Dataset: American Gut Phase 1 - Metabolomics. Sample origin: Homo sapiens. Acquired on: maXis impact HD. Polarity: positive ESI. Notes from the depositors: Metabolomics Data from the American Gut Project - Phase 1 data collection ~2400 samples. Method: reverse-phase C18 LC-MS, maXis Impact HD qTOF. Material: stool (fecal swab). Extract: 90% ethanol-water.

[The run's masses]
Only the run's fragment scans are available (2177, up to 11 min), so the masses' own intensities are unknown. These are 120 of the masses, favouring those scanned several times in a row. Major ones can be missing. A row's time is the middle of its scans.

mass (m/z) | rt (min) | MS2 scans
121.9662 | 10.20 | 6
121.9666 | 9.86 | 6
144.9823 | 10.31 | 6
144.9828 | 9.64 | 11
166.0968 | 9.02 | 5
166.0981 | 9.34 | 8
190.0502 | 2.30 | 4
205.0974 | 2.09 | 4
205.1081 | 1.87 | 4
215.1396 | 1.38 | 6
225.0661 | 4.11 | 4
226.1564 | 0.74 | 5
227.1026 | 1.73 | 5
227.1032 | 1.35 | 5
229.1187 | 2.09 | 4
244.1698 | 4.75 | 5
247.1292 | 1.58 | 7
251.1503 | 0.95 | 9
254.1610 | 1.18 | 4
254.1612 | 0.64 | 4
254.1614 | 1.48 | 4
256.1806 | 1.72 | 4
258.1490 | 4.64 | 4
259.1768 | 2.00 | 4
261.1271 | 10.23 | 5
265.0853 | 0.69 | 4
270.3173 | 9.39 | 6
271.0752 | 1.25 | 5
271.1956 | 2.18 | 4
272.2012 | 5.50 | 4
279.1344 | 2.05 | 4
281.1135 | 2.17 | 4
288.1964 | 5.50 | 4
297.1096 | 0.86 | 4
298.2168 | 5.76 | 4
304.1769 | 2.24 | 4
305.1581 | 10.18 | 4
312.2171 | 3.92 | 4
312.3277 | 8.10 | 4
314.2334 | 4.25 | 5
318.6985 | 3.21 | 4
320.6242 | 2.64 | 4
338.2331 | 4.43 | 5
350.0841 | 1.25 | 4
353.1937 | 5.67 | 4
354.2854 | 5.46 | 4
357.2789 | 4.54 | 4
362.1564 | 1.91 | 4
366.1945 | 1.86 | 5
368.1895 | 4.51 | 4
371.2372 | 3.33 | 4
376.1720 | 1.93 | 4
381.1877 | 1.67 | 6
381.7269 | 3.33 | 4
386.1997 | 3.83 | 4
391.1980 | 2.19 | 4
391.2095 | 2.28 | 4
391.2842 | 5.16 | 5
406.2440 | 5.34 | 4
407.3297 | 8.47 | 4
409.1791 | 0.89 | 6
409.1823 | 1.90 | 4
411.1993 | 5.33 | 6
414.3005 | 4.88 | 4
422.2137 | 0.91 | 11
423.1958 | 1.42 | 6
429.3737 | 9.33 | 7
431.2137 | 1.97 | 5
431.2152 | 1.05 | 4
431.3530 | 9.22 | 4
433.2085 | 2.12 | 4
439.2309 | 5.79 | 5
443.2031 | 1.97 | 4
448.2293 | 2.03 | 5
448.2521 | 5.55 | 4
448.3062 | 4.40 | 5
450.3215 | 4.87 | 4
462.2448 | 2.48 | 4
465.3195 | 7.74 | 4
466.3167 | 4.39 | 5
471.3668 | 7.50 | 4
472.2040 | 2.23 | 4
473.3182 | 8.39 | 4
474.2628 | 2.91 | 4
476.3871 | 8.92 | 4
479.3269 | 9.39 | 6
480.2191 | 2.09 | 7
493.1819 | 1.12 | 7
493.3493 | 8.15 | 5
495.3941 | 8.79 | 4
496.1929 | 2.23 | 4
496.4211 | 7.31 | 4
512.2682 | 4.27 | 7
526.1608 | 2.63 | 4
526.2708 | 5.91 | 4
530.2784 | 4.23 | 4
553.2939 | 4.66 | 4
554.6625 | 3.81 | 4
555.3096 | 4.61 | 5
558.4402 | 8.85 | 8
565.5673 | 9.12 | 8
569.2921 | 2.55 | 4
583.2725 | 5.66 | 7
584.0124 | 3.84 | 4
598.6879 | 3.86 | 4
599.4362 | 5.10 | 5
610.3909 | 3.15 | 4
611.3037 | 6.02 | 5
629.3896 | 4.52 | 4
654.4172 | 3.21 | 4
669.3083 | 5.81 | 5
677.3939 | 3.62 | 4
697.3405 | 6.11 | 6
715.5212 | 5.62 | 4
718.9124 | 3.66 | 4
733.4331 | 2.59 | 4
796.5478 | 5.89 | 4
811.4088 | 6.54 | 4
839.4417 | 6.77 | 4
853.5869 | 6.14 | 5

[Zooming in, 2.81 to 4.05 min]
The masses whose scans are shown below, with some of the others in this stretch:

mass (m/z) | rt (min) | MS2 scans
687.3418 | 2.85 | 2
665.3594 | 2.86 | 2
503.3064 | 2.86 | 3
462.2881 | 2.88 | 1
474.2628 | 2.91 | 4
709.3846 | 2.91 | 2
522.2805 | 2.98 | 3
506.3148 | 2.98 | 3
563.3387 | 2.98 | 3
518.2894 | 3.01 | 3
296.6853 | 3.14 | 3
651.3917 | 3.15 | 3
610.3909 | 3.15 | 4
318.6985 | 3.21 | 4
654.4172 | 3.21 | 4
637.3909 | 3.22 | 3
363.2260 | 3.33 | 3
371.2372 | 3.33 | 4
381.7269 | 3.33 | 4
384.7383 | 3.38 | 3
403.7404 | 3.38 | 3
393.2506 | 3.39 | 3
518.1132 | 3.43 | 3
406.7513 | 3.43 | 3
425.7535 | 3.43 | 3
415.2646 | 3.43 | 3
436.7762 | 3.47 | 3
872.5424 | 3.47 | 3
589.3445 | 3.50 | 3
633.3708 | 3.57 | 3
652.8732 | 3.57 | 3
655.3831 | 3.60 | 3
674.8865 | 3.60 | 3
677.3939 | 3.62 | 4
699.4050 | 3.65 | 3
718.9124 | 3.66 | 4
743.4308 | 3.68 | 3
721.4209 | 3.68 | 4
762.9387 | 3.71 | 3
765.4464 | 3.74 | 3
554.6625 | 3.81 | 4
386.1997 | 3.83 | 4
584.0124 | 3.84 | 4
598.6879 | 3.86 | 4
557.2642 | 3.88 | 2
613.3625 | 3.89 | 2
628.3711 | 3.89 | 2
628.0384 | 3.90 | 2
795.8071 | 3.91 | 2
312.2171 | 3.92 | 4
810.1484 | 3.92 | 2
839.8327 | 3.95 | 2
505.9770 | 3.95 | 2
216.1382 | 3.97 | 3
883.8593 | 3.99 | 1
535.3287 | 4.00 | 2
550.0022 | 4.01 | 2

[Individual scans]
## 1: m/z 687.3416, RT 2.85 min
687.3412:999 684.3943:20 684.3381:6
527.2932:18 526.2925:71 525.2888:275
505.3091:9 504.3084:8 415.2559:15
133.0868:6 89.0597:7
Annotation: Likely formula C28H56O17 ([M+Na]+, ion C28H56NaO17+). Confidence 0.77.
Structure candidates for C28H56O17 [M+Na]+, most likely first:
  OCCOCCOCCOCCOCCOCCOCCOCCOCCOCCOCCOC1OC(CO)C(O)C(O)C1O (in silico) (0.18)
  none of these (0.82)
Peak assignments:
  415.2559 C18H39O10+
  525.2888 C22H46NaO12+
  687.3412 C28H56NaO17+ (precursor)

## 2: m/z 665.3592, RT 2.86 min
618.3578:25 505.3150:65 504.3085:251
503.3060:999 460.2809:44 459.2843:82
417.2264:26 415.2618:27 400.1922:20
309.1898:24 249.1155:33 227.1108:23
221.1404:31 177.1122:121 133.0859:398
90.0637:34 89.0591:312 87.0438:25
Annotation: Comes out with scan 1, and the two masses fit one molecule, C28H56O17, as [M+Na]+ there and [M+H]+ here. So this ion is probably C28H57O17+.
Peak assignments:
  89.0591 C4H9O2+
  177.1122 C8H17O4+
  503.3060 C22H47O12+

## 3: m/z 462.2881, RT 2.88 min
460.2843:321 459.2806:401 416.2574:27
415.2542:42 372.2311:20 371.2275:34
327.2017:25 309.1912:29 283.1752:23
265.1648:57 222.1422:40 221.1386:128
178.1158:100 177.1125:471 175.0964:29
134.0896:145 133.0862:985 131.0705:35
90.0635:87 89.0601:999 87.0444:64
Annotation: Small ions: 89.0601 C4H9O2+, 87.0444 C4H7O2+. Possible markers: 89.0601 (polyethylene glycol unit). Candidate ion formulas, none certain: C23H44NO6S+ 0.10.

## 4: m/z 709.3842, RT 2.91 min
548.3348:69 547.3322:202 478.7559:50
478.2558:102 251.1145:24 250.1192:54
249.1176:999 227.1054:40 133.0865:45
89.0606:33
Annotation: Best ion formula, uncertain: C30H61O18+. This scan alone may not settle the call. Much of the strong signal is not assigned to this ion.

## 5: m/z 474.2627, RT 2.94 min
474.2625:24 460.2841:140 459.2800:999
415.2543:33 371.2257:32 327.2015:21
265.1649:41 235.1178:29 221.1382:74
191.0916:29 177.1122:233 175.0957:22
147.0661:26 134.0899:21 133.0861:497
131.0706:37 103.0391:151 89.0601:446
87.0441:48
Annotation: Small ions: 103.0391 C4H7O3+, 89.0601 C4H9O2+. Possible markers: 89.0601 (polyethylene glycol unit).

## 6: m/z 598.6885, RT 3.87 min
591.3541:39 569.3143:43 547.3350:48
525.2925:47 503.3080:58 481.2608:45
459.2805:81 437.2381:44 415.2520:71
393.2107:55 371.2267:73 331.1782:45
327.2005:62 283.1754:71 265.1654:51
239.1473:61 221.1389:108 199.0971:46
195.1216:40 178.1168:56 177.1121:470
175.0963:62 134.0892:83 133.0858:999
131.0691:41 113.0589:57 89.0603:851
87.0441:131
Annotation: Small ions: 89.0603 C4H9O2+, 87.0441 C4H7O2+. Possible markers: 89.0603 (polyethylene glycol unit).

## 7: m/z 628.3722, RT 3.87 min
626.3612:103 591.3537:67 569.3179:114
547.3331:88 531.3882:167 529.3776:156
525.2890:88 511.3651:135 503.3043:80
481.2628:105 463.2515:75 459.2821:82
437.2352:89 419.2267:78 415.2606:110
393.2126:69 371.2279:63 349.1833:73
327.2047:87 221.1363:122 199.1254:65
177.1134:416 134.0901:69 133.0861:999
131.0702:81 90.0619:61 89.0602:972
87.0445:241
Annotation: Small ions: 131.0702 C6H11O3+, 89.0602 C4H9O2+, 87.0445 C4H7O2+. Possible markers: 89.0602 (polyethylene glycol unit).

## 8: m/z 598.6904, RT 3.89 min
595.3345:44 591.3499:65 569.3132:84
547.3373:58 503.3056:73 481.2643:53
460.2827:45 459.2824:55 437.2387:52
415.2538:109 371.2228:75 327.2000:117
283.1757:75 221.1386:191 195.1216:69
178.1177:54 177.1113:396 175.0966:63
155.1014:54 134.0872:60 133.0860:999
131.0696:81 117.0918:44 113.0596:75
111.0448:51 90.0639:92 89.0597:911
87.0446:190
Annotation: Small ions: 113.0596 C6H9O2+, 111.0448 C6H7O2+, 89.0597 C4H9O2+, 87.0446 C4H7O2+. Possible markers: 89.0597 (polyethylene glycol unit).

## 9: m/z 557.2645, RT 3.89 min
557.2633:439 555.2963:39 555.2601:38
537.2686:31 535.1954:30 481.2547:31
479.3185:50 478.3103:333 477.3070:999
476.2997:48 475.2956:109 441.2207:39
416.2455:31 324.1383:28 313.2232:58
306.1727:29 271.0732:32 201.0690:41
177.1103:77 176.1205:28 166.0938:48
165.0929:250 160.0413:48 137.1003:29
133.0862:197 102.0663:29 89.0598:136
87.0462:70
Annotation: Losses from the precursor: SO3 to 477.3070. Small ions: 89.0598 C4H9O2+.

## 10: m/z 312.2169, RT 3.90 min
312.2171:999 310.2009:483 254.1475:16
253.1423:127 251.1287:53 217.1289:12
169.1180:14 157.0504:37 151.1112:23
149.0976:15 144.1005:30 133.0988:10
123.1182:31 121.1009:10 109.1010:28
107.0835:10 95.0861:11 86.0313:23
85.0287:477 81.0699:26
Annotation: The ion is C17H30NO4+.

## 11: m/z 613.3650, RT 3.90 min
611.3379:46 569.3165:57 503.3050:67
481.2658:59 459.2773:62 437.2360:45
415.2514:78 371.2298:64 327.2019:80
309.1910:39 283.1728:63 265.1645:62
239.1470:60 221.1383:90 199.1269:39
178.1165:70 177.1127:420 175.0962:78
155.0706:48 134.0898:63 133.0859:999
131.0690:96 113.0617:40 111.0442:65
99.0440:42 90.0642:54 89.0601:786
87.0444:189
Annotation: Best ion formula, uncertain: C26H53N4O12+. Another ion of the same compound would help confirm this. Confidence 0.54.
Peak assignments:
  87.0444 C4H7O2+
  89.0601 C4H9O2+
  99.0440 C5H7O2+
  111.0442 C6H7O2+
  155.0706 C8H11O3+
  175.0962 C8H15O4+
  177.1127 C8H17O4+
  221.1383 C10H21O5+
  265.1645 C12H25O6+
  327.2019 C14H31O8+

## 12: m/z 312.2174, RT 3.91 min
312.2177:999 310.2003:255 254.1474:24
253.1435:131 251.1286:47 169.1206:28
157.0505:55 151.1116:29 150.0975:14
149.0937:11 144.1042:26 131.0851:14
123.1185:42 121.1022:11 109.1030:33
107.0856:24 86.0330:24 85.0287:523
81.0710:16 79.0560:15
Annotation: The ion is C17H30NO4+. This scan alone may not settle the call. Confidence 0.91.
Peak assignments:
  85.0287 C4H5O2+
  107.0856 C8H11+
  151.1116 C10H15O+
  157.0505 C7H9O4+
  253.1435 C14H21O4+ (loss of C3H9N)
  312.2177 C17H30NO4+ (precursor)

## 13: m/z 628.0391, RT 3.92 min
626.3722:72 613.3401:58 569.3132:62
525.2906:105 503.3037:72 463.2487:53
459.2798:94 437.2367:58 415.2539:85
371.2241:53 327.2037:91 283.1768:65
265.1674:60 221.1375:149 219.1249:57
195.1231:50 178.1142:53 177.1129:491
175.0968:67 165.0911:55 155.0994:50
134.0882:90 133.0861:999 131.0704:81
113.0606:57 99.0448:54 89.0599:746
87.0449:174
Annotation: Small ions: 131.0704 C6H11O3+, 99.0448 C5H7O2+, 89.0599 C4H9O2+. Possible markers: 89.0599 (polyethylene glycol unit).

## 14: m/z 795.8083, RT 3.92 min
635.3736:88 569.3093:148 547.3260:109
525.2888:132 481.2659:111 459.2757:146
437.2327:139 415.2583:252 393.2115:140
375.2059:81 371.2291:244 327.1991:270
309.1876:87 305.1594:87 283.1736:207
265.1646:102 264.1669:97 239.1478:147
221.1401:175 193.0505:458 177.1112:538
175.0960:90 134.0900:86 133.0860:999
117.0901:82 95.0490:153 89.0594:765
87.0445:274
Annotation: Small ions: 95.0490 C6H7O+, 89.0594 C4H9O2+, 87.0445 C4H7O2+. Possible markers: 89.0594 (polyethylene glycol unit).

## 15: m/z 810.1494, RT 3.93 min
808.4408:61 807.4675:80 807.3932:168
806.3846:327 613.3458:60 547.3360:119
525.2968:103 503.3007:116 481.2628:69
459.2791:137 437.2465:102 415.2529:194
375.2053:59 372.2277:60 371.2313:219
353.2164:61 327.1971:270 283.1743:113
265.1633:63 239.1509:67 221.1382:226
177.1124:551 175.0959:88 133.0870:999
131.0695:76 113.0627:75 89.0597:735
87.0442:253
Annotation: Small ions: 89.0597 C4H9O2+, 87.0442 C4H7O2+. Possible markers: 89.0597 (polyethylene glycol unit).

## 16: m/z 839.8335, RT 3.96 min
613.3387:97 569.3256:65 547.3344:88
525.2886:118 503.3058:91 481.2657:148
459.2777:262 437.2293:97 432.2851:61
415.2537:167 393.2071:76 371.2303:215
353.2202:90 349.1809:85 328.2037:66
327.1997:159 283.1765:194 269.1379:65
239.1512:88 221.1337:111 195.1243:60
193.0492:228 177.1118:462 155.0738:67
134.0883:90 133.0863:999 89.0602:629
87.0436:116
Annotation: Small ions: 89.0602 C4H9O2+. Possible markers: 89.0602 (polyethylene glycol unit).

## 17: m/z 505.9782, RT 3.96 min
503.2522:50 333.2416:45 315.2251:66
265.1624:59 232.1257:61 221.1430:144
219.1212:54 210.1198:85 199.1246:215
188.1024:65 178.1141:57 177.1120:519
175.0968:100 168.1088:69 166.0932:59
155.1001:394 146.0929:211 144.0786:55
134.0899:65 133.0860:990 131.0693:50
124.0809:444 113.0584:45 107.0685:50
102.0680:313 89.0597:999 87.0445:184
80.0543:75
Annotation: Small ions: 146.0929 C5H12N3O2+, 89.0597 C4H9O2+, 87.0445 C4H7O2+. Possible markers: 89.0597 (polyethylene glycol unit).

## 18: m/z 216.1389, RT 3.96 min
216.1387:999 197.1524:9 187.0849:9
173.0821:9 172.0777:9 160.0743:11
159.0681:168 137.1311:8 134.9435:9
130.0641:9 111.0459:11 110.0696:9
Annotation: Likely formula C14H17NO ([M+H]+, ion C14H18NO+). This scan alone may not settle the call. Confidence 0.91.
Peak assignments:
  159.0681 C10H9NO+•
  216.1387 C14H18NO+ (precursor)

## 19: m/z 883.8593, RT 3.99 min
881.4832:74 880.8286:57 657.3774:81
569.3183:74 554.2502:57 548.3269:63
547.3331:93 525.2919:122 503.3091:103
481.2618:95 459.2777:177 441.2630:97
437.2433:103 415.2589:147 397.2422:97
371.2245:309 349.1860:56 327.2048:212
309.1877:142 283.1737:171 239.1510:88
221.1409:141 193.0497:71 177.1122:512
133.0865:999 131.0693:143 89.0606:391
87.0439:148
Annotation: Small ions: 87.0439 C4H7O2+.

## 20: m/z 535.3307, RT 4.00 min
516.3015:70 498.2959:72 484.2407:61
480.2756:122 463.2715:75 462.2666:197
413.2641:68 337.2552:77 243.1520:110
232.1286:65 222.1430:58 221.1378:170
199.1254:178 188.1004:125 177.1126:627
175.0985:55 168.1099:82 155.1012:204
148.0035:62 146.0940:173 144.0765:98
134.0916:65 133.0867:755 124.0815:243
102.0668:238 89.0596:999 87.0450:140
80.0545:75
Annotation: Small ions: 102.0668 C3H8N3O+, 89.0596 C4H9O2+. Possible markers: 89.0596 (polyethylene glycol unit).

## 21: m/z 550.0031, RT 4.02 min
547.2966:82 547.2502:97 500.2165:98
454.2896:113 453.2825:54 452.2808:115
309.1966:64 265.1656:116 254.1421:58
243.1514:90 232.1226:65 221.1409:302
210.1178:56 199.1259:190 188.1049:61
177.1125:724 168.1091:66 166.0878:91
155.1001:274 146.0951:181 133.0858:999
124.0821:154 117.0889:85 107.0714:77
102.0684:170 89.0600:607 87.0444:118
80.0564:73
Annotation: Small ions: 89.0600 C4H9O2+, 87.0444 C4H7O2+. Possible markers: 89.0600 (polyethylene glycol unit).

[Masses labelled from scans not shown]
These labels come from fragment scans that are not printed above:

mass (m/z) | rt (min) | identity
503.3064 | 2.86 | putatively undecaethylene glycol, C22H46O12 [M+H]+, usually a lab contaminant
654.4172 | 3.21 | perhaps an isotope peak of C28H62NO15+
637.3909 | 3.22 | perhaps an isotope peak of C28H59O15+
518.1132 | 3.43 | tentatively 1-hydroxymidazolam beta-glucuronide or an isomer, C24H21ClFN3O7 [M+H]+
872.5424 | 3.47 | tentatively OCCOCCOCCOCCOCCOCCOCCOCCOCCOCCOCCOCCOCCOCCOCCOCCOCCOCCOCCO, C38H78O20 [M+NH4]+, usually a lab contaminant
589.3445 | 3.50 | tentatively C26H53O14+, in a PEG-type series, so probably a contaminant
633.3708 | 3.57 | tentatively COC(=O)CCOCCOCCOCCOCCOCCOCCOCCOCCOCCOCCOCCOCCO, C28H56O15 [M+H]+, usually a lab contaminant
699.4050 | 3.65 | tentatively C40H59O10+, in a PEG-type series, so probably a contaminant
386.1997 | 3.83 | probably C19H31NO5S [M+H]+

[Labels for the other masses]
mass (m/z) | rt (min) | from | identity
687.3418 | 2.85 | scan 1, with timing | probably [M+Na]+ of the molecule that gives 665.3594 (C28H56O17)
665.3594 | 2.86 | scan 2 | probably C28H56O17 [M+H]+
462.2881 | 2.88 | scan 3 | unlabelled
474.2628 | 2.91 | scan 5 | unlabelled
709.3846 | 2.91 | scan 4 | tentatively C30H61O18+ (the spectrum may be mixed)
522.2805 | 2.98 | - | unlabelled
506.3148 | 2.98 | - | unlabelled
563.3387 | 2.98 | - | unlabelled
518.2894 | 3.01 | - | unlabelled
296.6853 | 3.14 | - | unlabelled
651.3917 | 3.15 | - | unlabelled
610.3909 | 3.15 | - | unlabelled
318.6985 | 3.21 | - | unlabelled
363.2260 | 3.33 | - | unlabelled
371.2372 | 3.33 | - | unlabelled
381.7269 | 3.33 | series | likely an ethoxylated polymer, one of a series 44.026 Da apart in neutral mass
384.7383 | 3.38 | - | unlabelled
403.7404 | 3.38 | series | likely an ethoxylated polymer, one of a series 44.026 Da apart in neutral mass
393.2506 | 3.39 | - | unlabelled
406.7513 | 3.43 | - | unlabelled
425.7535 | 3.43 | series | likely an ethoxylated polymer, one of a series 44.026 Da apart in neutral mass
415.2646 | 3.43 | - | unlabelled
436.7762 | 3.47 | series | likely an ethoxylated polymer, one of a series 44.026 Da apart in neutral mass
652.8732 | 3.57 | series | likely an ethoxylated polymer, one of a series 44.026 Da apart in neutral mass
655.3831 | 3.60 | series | likely an ethoxylated polymer, one of a series 44.026 Da apart in neutral mass
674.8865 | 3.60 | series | likely an ethoxylated polymer, one of a series 44.026 Da apart in neutral mass
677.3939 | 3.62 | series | likely an ethoxylated polymer, one of a series 44.026 Da apart in neutral mass
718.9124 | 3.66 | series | likely an ethoxylated polymer, one of a series 44.026 Da apart in neutral mass
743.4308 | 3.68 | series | likely an ethoxylated polymer, one of a series 44.026 Da apart in neutral mass
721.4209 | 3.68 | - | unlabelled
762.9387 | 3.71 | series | likely an ethoxylated polymer, one of a series 44.026 Da apart in neutral mass
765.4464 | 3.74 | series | likely an ethoxylated polymer, one of a series 44.026 Da apart in neutral mass
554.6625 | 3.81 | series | likely an ethoxylated polymer, one of a series 44.026 Da apart in neutral mass
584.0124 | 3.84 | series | likely an ethoxylated polymer, one of a series 44.026 Da apart in neutral mass
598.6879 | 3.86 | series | likely an ethoxylated polymer, one of a series 44.026 Da apart in neutral mass
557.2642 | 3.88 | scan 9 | unlabelled
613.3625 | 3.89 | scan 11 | tentatively C26H53N4O12+
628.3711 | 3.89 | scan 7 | unlabelled
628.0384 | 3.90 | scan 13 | unlabelled
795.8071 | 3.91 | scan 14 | unlabelled
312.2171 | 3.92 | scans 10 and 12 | probably C17H30NO4+
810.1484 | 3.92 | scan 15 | unlabelled
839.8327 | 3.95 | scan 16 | unlabelled
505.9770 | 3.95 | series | likely an ethoxylated polymer, one of a series 44.026 Da apart in neutral mass
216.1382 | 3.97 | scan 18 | probably C14H17NO [M+H]+
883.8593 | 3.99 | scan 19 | unlabelled
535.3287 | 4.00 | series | likely an ethoxylated polymer, one of a series 44.026 Da apart in neutral mass
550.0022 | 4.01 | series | likely an ethoxylated polymer, one of a series 44.026 Da apart in neutral mass

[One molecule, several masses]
- At 2.86 min, 2 masses probably come from one molecule, C28H56O17: 665.3594 [M+H]+ and 687.3418 [M+Na]+.